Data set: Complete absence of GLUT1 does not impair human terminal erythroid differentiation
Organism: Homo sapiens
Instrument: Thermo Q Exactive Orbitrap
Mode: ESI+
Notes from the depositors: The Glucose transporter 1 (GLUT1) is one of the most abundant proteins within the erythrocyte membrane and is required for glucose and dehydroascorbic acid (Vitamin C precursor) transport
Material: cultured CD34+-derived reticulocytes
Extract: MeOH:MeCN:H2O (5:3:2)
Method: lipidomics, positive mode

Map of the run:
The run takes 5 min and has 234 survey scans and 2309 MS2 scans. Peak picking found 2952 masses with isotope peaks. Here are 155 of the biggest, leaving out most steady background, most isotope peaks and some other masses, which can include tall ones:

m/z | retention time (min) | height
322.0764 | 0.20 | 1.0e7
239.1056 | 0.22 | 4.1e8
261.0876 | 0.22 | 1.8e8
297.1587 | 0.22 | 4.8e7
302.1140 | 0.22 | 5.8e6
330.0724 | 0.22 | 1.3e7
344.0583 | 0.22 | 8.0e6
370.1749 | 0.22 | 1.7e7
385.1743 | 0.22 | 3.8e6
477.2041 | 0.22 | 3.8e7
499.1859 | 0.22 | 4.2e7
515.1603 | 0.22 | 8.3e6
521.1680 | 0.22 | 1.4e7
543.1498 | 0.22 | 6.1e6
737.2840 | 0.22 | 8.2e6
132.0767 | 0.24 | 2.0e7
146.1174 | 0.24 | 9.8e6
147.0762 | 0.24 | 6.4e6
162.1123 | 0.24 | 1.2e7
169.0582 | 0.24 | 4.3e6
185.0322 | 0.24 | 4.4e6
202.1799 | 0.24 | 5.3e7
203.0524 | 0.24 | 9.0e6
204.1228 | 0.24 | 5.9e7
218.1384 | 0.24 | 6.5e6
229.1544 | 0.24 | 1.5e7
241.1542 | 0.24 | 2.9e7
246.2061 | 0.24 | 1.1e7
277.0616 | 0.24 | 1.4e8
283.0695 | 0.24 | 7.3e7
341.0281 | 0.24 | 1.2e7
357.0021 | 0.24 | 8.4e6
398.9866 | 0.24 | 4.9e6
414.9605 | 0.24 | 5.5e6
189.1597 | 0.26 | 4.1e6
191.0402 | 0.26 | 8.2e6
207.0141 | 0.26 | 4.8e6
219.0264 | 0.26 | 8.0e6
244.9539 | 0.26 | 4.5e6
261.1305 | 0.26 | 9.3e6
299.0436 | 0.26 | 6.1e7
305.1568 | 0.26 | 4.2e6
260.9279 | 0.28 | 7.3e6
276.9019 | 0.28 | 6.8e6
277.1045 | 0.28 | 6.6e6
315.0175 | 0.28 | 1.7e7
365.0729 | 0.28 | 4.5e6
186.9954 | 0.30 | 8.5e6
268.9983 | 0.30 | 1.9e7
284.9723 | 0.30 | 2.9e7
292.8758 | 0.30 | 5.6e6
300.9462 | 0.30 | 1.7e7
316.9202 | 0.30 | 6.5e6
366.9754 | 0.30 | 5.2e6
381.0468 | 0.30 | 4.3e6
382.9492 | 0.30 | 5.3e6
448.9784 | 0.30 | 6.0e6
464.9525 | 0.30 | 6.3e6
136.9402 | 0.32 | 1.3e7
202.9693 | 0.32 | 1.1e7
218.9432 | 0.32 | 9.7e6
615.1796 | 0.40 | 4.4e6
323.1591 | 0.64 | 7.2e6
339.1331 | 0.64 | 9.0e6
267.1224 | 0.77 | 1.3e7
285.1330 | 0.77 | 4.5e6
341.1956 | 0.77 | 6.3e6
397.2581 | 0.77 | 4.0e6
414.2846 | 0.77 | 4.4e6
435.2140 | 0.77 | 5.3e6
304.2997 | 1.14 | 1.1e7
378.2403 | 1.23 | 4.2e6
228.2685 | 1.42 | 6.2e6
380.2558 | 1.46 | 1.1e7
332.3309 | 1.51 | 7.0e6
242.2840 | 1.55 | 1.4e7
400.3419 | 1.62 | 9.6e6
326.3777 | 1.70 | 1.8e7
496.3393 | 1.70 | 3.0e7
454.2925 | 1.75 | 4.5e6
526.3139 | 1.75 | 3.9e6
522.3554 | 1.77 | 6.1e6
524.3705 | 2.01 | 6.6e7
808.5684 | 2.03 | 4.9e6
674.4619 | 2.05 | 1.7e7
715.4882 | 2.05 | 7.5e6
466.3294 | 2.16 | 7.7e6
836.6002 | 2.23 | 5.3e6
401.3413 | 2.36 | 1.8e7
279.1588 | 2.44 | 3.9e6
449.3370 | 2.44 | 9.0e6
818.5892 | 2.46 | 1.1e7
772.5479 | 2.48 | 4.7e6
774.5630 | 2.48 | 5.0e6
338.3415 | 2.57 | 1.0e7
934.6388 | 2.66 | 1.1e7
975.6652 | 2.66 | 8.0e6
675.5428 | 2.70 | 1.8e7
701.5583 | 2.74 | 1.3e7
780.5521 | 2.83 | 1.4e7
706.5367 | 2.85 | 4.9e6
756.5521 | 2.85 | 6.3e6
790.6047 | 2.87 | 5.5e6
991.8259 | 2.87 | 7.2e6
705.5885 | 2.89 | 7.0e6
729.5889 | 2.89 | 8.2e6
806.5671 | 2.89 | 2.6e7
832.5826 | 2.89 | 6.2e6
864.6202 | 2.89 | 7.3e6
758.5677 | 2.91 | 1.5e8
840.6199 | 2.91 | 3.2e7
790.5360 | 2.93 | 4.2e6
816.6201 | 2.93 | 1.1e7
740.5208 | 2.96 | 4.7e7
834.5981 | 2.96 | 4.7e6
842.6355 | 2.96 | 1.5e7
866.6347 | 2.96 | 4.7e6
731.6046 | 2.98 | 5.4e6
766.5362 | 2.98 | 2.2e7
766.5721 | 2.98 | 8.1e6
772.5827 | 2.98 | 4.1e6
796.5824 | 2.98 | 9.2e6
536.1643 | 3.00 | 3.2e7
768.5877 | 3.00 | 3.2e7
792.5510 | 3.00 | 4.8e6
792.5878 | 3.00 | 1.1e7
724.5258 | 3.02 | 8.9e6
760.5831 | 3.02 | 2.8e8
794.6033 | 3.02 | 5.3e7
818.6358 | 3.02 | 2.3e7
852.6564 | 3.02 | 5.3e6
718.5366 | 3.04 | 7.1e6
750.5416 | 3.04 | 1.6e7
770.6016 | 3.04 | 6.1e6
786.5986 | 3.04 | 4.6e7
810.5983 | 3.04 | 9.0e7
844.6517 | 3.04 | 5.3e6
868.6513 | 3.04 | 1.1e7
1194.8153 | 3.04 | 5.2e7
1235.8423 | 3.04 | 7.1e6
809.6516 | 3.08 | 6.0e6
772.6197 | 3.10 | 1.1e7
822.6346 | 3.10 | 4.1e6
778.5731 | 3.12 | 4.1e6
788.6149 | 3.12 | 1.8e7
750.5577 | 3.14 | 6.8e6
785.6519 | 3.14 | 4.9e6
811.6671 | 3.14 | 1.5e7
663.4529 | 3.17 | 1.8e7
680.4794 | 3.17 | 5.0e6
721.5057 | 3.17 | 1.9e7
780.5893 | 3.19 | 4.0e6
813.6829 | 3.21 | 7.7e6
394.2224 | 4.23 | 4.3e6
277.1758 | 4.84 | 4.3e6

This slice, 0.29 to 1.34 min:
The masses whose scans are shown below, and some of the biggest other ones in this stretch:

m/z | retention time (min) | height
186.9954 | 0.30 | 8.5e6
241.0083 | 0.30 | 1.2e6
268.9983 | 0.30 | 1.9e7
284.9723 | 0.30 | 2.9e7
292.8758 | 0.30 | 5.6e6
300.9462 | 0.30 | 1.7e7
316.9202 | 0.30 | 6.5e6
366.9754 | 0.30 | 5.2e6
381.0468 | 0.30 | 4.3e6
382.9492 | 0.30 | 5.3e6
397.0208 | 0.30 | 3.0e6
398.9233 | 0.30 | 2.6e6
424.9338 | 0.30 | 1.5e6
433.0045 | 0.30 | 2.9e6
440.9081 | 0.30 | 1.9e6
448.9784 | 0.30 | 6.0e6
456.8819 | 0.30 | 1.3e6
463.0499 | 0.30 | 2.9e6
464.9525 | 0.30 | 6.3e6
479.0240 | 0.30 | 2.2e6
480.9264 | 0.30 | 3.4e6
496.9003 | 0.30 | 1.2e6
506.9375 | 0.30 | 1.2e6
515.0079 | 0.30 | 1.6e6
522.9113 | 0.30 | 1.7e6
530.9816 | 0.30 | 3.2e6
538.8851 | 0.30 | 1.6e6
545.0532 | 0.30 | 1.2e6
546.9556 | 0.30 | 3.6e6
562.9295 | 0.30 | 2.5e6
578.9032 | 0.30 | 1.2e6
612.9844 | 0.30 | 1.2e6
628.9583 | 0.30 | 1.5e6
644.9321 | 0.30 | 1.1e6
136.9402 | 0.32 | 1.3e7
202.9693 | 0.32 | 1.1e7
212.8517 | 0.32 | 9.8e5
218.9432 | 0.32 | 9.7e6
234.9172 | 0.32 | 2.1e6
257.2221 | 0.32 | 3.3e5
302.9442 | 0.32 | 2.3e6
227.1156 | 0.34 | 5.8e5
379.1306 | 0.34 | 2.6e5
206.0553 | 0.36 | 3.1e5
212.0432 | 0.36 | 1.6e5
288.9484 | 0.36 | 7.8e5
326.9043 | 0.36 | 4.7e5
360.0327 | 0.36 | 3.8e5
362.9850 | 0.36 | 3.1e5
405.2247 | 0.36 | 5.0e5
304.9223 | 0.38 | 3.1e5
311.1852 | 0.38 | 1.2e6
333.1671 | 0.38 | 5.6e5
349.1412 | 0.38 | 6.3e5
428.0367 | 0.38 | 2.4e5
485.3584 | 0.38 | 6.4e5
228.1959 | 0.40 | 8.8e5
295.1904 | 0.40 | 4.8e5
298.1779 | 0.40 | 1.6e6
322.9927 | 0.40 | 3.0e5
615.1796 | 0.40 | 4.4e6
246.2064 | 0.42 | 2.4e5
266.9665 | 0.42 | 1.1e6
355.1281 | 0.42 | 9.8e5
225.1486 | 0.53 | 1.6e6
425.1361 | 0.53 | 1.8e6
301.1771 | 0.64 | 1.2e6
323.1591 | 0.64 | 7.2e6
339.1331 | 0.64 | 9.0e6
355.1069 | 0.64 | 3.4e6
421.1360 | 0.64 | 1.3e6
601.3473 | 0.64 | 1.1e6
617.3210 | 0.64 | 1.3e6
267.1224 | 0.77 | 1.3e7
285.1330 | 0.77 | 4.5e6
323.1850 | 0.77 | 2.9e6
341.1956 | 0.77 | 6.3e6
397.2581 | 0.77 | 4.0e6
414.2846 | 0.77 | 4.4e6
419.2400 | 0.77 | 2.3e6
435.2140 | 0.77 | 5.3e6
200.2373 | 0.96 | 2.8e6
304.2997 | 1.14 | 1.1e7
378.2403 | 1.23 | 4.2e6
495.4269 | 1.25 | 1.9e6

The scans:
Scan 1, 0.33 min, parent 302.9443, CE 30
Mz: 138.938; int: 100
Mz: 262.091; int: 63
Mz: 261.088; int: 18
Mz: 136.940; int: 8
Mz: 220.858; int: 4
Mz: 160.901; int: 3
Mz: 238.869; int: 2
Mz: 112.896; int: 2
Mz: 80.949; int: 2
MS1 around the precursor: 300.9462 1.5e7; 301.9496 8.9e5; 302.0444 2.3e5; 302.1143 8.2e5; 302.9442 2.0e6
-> Likely inorganic or metal-containing ion. Estimated probability 0.80.

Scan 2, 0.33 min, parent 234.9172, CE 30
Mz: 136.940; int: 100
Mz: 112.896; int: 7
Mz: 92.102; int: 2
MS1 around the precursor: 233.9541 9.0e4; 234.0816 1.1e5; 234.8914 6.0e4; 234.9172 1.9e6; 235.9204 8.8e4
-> Reads as salt cluster ion (C2H6O6PK2+). Estimated probability 0.97.

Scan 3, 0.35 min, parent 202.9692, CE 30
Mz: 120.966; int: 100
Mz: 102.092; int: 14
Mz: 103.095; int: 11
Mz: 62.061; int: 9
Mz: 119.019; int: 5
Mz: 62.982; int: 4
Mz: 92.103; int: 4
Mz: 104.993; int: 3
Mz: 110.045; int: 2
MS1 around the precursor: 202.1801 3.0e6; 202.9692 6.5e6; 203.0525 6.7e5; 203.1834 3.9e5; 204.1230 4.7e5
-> Reads as salt cluster ion (C2H6O6PNa2+). Estimated probability 0.97.

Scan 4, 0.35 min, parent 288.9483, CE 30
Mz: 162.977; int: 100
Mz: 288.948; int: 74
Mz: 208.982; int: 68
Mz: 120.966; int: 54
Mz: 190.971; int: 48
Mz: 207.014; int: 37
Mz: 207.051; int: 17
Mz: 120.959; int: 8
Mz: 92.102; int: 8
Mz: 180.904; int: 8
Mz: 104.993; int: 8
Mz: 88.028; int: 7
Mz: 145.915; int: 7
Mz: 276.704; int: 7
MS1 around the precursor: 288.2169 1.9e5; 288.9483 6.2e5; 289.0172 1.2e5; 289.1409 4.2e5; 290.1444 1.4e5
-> Precursor loses HPO3 to 208.982, H3PO4 to 190.971. [M+Na]+ of C3H8O10P2, probably 2,3-Bisphosphoglyceric acid, O=C(O)C(COP(=O)(O)O)OP(=O)(O)O. This ion alone may not settle the call. Estimated probability 0.72. The spectrum may be mixed.

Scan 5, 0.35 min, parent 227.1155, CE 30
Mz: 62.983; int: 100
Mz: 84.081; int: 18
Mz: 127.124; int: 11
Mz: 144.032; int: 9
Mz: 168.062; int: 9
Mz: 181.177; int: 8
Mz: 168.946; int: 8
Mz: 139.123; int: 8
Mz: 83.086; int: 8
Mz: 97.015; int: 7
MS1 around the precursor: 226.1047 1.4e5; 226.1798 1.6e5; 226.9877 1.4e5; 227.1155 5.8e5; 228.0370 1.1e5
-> Fragments with one fitting formula: 127.124 C7H15N2+, 84.081 C5H10N+, 83.086 C6H11+. Possible markers: 84.081 (lysine or pipecolate immonium). No formula scored well. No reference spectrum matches.

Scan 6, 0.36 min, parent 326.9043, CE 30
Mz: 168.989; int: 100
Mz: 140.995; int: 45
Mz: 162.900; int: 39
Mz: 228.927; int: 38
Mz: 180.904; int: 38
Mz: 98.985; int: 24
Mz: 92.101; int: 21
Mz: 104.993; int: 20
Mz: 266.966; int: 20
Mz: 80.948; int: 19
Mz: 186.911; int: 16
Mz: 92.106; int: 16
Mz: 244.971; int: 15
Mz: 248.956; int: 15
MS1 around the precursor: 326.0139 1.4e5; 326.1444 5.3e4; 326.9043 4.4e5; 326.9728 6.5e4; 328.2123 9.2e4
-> Precursor loses H3PO4 to 228.927. Best ion formula, uncertain: C3H7KNaO10P2+. This ion alone may not settle the call. Much of the strong signal is not assigned to this ion.

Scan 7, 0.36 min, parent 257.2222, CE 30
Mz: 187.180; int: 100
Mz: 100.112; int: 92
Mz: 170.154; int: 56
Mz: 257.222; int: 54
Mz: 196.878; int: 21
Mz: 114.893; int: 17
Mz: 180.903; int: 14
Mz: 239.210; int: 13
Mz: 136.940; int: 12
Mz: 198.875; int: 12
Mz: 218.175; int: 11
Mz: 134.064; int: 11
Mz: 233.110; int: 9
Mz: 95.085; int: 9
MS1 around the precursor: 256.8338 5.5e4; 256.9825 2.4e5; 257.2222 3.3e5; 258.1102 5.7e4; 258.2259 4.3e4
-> Fragments with one fitting formula: 100.112 C6H14N+, 95.085 C7H11+. No formula scored well. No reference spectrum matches. The spectrum may be mixed.

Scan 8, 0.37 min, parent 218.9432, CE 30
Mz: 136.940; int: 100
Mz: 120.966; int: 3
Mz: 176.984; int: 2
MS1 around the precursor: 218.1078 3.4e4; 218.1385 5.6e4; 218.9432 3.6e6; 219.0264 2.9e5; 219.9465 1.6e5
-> Likely inorganic or metal-containing ion. Estimated probability 0.80.

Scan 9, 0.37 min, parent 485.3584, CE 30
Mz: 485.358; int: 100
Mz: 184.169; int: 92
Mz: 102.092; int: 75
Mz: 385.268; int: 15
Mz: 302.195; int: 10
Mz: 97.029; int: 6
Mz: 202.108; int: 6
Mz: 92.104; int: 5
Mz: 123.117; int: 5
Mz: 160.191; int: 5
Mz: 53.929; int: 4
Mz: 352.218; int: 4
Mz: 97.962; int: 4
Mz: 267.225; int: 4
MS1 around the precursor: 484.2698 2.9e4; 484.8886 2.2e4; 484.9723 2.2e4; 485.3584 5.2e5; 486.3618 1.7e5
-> Ion C26H49N2O6+, likely [M+H]+ of C26H48N2O6; structure open. Estimated probability 0.97. Likely class: Piperidines.
Candidates for C26H48N2O6 [M+H]+, with the chance of each:
CC1(C)CC(OC(=O)CCC(=O)OC2CC(C)(C)N(CCO)C(C)(C)C2)CC(C)(C)N1CCO: 49%
CCON1C(C)(C)CC(OC(=O)CCC(=O)OC2CC(C)(C)N(OCC)C(C)(C)C2)CC1(C)C: 5%
something else: 46%

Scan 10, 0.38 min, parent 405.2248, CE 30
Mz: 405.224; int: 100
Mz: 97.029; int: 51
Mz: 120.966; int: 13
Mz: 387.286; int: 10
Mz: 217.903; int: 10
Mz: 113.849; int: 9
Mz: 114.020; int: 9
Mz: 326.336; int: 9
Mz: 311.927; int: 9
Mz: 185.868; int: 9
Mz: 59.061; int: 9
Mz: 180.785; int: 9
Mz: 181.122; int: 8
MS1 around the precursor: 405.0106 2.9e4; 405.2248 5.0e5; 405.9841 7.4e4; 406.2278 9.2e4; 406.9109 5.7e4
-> Fragments with one fitting formula: 97.029 C5H5O2+, 59.061 C2H7N2+. No formula scored well. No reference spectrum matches.

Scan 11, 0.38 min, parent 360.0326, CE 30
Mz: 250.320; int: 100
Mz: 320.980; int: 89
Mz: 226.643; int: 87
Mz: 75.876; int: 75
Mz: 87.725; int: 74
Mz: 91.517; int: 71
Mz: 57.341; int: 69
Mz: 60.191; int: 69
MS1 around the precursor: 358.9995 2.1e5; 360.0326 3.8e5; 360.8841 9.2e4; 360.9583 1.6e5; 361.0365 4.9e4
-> Composition C11H15KNO10+; not identified further. This ion alone may not settle the call. Much of the strong signal is not assigned to this ion.

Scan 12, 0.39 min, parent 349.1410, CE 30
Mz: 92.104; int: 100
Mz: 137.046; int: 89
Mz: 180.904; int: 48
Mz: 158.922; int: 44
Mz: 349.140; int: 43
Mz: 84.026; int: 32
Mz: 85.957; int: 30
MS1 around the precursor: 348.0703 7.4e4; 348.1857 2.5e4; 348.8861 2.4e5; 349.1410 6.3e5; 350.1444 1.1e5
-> Best ion formula, uncertain: C17H26KO5+. This ion alone may not settle the call. Much of the strong signal is not assigned to this ion.

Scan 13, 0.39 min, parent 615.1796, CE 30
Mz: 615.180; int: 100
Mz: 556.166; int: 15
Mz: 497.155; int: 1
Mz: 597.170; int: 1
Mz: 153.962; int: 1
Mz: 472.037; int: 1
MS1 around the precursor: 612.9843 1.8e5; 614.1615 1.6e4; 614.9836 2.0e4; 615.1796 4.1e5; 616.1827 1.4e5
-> Ranked ion formulas (unconfirmed): C27H30F3N2O11+ 0.33; C30H29F2N2O10+ 0.33; C31H33FO10P+ 0.33. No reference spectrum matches.

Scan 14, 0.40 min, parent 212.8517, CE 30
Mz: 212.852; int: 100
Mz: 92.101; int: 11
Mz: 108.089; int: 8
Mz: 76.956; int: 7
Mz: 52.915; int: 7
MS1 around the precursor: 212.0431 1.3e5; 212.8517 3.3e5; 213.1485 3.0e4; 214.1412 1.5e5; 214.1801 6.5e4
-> Likely inorganic or metal-containing ion. A better scan would help confirm this. Estimated probability 0.78.

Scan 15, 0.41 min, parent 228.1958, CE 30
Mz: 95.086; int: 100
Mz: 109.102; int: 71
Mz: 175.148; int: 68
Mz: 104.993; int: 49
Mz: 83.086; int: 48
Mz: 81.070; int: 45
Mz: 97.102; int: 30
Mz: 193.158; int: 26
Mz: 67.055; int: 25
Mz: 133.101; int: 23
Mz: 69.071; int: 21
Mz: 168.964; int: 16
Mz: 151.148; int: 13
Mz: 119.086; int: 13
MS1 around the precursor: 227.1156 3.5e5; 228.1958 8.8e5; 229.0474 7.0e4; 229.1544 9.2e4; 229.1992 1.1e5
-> Composition C13H26NO2+; not identified further. Estimated probability 1.00. Likely class: Fatty Acyls.

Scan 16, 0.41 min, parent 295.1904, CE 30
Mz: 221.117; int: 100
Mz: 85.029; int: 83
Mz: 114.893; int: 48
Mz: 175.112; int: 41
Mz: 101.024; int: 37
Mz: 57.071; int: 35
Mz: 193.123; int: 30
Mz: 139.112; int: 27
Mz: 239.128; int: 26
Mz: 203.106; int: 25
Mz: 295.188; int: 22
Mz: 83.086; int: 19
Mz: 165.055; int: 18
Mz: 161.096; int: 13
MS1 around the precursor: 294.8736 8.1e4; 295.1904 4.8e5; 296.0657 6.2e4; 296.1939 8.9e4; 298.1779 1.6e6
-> Precursor loses C4H8 to 239.128. Ion C17H27O4+, likely [M+H]+ of C17H26O4; structure open. Estimated probability 0.86.

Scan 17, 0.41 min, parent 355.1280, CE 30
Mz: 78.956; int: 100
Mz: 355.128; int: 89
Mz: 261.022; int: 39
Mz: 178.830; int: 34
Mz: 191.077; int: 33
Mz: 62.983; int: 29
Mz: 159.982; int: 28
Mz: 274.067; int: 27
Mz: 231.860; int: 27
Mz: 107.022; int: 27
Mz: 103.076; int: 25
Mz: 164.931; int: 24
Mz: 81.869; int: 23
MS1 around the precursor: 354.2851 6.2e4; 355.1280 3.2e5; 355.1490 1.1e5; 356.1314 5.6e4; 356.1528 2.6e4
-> Best ion formula, uncertain: C17H25KNaO4+. This ion alone may not settle the call. Much of the strong signal is not assigned to this ion.

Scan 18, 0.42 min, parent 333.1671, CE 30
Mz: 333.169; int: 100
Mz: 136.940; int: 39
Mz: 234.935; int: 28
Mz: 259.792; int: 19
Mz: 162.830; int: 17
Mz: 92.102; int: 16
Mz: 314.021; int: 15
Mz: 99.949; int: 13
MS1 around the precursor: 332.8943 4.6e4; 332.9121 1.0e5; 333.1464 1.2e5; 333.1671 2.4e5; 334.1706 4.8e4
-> Elutes with scan 12, and the two masses fit one molecule, C17H26O5, as [M+K]+ there and [M+Na]+ here. That would make the ion C17H26NaO5+.

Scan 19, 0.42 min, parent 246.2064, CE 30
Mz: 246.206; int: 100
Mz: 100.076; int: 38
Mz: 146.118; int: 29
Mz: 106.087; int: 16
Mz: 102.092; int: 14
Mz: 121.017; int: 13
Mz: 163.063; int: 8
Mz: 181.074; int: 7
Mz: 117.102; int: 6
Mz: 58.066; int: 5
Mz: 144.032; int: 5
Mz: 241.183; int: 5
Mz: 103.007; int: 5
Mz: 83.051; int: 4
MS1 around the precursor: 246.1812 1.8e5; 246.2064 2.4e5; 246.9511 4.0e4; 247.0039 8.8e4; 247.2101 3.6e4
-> Best ion formula, uncertain: C13H28NO3+. Estimated probability 0.65.

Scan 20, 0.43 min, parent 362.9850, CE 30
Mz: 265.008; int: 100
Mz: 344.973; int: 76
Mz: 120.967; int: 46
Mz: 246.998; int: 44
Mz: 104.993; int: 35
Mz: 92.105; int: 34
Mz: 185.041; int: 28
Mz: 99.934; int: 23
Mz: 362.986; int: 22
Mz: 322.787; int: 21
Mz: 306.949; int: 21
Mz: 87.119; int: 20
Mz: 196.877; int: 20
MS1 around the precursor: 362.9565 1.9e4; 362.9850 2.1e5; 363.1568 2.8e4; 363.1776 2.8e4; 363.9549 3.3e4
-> Ion C6H14NaO12P2+, likely [M+Na]+ of C6H14O12P2; structure open.

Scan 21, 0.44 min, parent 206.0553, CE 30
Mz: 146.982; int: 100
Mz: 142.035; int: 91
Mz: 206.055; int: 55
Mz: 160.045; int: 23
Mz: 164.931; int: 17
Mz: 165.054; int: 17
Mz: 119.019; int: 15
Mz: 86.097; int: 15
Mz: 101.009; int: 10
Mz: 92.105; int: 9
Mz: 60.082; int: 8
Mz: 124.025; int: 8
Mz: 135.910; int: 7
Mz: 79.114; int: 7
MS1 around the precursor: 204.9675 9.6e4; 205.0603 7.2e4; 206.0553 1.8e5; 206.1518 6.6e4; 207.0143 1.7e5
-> Precursor loses C3H9N to 146.982. Composition C5H14NNaO4P+; not identified further. This ion alone may not settle the call.

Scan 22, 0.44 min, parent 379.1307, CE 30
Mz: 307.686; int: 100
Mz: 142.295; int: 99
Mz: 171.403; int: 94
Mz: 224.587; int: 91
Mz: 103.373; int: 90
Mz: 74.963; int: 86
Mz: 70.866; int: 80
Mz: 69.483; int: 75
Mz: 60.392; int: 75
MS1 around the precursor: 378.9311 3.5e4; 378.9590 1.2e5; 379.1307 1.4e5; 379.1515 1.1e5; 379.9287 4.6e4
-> Best ion formula, uncertain: C21H24KO4+. This ion alone may not settle the call. Much of the strong signal is not assigned to this ion. The spectrum may be mixed.

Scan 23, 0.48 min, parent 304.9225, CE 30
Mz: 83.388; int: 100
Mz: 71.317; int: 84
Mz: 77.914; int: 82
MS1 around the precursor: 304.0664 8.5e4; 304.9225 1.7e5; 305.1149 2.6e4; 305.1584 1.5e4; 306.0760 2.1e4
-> Elutes with scan 4, and the two masses fit one molecule, C3H8O10P2, as [M+Na]+ there and [M+K]+ here. That would make the ion C3H8KO10P2+.

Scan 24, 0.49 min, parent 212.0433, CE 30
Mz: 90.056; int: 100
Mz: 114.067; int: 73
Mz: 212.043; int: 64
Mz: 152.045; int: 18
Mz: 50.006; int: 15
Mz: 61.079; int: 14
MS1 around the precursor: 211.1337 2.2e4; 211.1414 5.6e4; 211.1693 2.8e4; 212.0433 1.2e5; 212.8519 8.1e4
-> Precursor loses H3PO4 to 114.067. [M+H]+ of C4H10N3O5P, probably Phosphocreatine, CN(CC(=O)O)C(=N)NP(=O)(O)O. Estimated probability 0.71. Likely class: Carboxylic acids and derivatives.
Candidates for C4H10N3O5P [M+H]+, with the chance of each:
Phosphocreatine, CN(CC(=O)O)C(=N)NP(=O)(O)O: 71%
3-[[amino-(phosphonoamino)methylidene]amino]propanoic acid, NC(=NCCC(=O)O)NP(=O)(O)O: 4%
something else: 25%

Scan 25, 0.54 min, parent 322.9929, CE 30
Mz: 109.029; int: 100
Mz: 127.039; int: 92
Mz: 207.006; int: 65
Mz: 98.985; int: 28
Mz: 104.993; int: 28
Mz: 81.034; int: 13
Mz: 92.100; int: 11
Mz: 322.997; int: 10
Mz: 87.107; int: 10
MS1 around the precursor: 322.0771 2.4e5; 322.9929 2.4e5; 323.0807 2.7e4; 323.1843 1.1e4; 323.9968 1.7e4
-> Composition C6H13O11P2+; not identified further. Estimated probability 1.00. Likely class: Organooxygen compounds.

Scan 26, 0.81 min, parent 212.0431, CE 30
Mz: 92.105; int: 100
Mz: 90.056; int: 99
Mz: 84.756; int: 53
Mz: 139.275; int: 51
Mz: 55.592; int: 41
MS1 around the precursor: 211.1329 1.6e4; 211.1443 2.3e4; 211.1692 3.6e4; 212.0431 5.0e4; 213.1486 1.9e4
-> Composition C4H11N3O5P+; not identified further. A better scan would help confirm this. Much of the strong signal is not assigned to this ion.

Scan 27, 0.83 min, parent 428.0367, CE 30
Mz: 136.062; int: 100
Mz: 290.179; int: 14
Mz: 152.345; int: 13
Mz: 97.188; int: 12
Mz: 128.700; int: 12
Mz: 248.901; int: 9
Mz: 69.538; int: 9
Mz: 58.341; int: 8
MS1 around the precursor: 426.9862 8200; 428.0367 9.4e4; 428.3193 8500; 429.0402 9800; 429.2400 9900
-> Tentatively Adenosine 3',5'-diphosphate, Nc1ncnc2c1ncn2C1OC(COP(=O)(O)O)C(OP(=O)(O)O)C1O or a related isomer (C10H15N5O10P2, [M+H]+). Estimated probability 0.61. Likely class: Purine nucleotides.
Candidates for C10H15N5O10P2 [M+H]+, with the chance of each:
Adenosine 3',5'-diphosphate, Nc1ncnc2c1ncn2C1OC(COP(=O)(O)O)C(OP(=O)(O)O)C1O: 34%
Adenosine 5'-diphosphate, Nc1ncnc2c1ncn2C1OC(COP(=O)(O)OP(=O)(O)O)C(O)C1O: 8%
adenosine-2'-5'-diphosphate, Nc1ncnc2c1ncn2C1OC(COP(=O)(O)O)C(O)C1OP(=O)(O)O: 8%
something else: 50%

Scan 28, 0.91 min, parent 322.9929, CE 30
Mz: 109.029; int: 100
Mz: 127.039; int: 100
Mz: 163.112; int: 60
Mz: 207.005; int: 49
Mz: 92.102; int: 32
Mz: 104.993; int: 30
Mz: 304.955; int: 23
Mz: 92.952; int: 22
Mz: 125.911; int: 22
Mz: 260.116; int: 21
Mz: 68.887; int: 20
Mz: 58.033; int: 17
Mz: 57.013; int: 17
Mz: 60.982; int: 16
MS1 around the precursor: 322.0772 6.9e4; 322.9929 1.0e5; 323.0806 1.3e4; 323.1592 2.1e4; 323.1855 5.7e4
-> Composition C6H13O11P2+; not identified further. Much of the strong signal is not assigned to this ion. The spectrum may be mixed.

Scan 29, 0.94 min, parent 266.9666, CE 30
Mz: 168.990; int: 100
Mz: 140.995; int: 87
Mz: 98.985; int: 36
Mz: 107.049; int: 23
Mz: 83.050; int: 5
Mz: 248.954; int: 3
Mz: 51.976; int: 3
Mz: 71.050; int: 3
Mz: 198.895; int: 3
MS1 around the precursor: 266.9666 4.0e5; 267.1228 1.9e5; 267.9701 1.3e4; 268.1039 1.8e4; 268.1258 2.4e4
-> This mass peaks at the same time as that of scan 4, and together they fit one molecule, C3H8O10P2, as [M+Na]+ there and [M+H]+ here. Precursor loses H3PO4 to 168.990. Tentatively 2,3-Bisphosphoglyceric acid, O=C(O)C(COP(=O)(O)O)OP(=O)(O)O (C3H8O10P2, [M+H]+). Estimated probability 0.57. Likely class: Organic phosphonic acids and derivatives.
Candidates for C3H8O10P2 [M+H]+, with the chance of each:
2,3-Bisphosphoglyceric acid, O=C(O)C(COP(=O)(O)O)OP(=O)(O)O: 57%
1,3-Bisphosphoglyceric acid, O=C(OP(=O)(O)O)C(O)COP(=O)(O)O: 9%
(1,2-dihydroxy-3-oxo-3-phosphonooxypropyl)phosphonic acid, O=C(OP(=O)(O)O)C(O)C(O)P(=O)(O)O: 3%
something else: 31%

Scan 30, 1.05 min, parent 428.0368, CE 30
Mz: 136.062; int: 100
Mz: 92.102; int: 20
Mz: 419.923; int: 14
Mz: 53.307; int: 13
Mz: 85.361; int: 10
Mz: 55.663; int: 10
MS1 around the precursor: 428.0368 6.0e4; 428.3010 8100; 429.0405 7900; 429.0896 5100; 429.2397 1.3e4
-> [M+H]+ of C10H15N5O10P2; probably Adenosine 3',5'-diphosphate, Nc1ncnc2c1ncn2C1OC(COP(=O)(O)O)C(OP(=O)(O)O)C1O or a near isomer. Estimated probability 0.81. Likely class: Purine nucleotides.

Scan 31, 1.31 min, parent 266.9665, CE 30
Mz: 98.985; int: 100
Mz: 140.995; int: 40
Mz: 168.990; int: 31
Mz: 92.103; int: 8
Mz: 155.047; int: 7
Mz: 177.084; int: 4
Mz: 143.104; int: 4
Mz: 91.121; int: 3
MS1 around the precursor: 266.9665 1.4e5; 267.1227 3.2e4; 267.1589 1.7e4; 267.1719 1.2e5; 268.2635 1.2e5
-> This mass peaks at the same time as that of scan 4, and together they fit one molecule, C3H8O10P2, as [M+Na]+ there and [M+H]+ here. Precursor loses H3PO4 to 168.990. Tentatively 2,3-Bisphosphoglyceric acid, O=C(O)C(COP(=O)(O)O)OP(=O)(O)O (C3H8O10P2, [M+H]+). Estimated probability 0.56. The spectrum may be mixed.
Candidates for C3H8O10P2 [M+H]+, with the chance of each:
2,3-Bisphosphoglyceric acid, O=C(O)C(COP(=O)(O)O)OP(=O)(O)O: 56%
1,3-Bisphosphoglyceric acid, O=C(OP(=O)(O)O)C(O)COP(=O)(O)O: 21%
something else: 23%

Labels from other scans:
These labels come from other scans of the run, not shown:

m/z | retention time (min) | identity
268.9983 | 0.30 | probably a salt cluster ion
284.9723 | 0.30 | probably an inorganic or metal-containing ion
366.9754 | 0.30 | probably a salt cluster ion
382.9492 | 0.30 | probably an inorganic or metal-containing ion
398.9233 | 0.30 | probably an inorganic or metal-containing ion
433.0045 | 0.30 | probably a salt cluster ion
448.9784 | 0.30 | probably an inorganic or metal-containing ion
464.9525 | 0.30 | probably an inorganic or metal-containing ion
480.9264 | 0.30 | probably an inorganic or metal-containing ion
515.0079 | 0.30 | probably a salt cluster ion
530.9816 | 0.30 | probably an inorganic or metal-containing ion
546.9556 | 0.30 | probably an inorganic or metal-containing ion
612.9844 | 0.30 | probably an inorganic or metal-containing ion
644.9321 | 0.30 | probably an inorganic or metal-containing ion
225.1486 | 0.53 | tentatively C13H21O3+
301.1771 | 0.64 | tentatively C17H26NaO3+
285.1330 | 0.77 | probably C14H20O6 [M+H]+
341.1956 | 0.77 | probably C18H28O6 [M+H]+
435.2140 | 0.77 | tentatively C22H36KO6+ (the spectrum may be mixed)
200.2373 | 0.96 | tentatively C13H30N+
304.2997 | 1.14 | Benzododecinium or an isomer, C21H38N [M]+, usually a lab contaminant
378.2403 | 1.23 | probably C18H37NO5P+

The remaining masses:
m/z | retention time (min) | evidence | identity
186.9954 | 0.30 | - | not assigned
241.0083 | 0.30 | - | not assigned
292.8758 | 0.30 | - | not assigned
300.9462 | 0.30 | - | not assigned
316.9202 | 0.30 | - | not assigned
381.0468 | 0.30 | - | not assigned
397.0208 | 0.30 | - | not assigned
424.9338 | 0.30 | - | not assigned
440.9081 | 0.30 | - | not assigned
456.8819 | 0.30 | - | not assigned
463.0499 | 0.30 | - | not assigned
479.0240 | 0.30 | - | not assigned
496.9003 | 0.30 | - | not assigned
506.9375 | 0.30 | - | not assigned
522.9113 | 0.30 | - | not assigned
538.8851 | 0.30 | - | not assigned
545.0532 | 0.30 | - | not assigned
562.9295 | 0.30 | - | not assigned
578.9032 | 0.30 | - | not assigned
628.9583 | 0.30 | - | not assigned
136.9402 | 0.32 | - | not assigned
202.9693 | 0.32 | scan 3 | probably a salt cluster ion
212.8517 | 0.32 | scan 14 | probably an inorganic or metal-containing ion
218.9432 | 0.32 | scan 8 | probably an inorganic or metal-containing ion
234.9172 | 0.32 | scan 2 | probably a salt cluster ion
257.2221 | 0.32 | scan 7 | not assigned
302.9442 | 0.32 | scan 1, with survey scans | probably an isotope peak of 300.9462
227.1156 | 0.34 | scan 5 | not assigned
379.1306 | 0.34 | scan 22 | tentatively C21H24KO4+ (the spectrum may be mixed)
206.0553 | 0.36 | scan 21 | probably C5H14NNaO4P+
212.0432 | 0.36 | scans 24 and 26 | likely Phosphocreatine, C4H10N3O5P [M+H]+
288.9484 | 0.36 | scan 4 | likely 2,3-Bisphosphoglyceric acid, C3H8O10P2 [M+Na]+ (the spectrum may be mixed)
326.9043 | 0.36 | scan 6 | tentatively C3H7KNaO10P2+ (the spectrum may be mixed)
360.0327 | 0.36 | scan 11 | probably C11H15KNO10+ (the spectrum may be mixed)
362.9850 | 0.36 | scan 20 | probably C6H14O12P2 [M+Na]+
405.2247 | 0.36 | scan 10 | not assigned
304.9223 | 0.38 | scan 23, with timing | probably [M+K]+ of the molecule that gives 288.9484 (likely 2,3-Bisphosphoglyceric acid)
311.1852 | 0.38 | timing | probably [M+H]+ of the molecule that gives 349.1412 (tentatively C17H26O5)
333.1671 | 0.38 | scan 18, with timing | probably [M+Na]+ of the molecule that gives 349.1412 (tentatively C17H26O5)
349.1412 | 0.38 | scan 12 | tentatively C17H26KO5+ (the spectrum may be mixed), which with 311.1852 and 333.1671 fits [M+K]+ of C17H26O5
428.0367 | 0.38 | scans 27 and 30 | likely Adenosine 3',5'-diphosphate or an isomer, C10H15N5O10P2 [M+H]+
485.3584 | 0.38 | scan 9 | probably C26H48N2O6 [M+H]+
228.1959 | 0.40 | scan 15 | C13H26NO2+
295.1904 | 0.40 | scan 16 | probably C17H26O4 [M+H]+
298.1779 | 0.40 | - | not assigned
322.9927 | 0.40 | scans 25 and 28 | C6H13O11P2+
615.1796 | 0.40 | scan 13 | not assigned
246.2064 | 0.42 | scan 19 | tentatively C13H28NO3+
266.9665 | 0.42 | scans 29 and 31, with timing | probably [M+H]+ of the molecule that gives 288.9484 (likely 2,3-Bisphosphoglyceric acid)
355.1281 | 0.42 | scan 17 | tentatively C17H25KNaO4+ (the spectrum may be mixed)
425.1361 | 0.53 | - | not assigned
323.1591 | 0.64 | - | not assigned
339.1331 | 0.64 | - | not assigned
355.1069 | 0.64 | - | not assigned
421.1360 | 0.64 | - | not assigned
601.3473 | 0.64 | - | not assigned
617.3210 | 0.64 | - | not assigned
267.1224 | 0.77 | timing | probably [M+H-H2O]+ of the molecule that gives 285.1330 (C14H20O6)
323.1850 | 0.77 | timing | probably [M+H-H2O]+ of the molecule that gives 341.1956 (C18H28O6)
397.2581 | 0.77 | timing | probably [M+H]+ of the molecule that gives 435.2140 (tentatively C22H36O6)
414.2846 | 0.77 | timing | probably [M+NH4]+ of the molecule that gives 435.2140 (tentatively C22H36O6)
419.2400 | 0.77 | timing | probably [M+Na]+ of the molecule that gives 435.2140 (tentatively C22H36O6)
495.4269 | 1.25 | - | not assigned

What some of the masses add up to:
- At 0.36 min, 3 masses probably come from one molecule, likely 2,3-Bisphosphoglyceric acid (C3H8O10P2): 288.9484 [M+Na]+, 266.9665 [M+H]+ and 304.9223 [M+K]+.
- At 0.38 min, 3 masses probably come from one molecule, C17H26O5: 349.1412 [M+K]+, 311.1852 [M+H]+ and 333.1671 [M+Na]+.
- At 0.77 min, 2 masses probably come from one molecule, C18H28O6: 341.1956 [M+H]+ and 323.1850 [M+H-H2O]+.
- At 0.77 min, 2 masses probably come from one molecule, C14H20O6: 285.1330 [M+H]+ and 267.1224 [M+H-H2O]+.
- At 0.77 min, 4 masses probably come from one molecule, C22H36O6: 435.2140 [M+K]+, 397.2581 [M+H]+, 419.2400 [M+Na]+ and 414.2846 [M+NH4]+.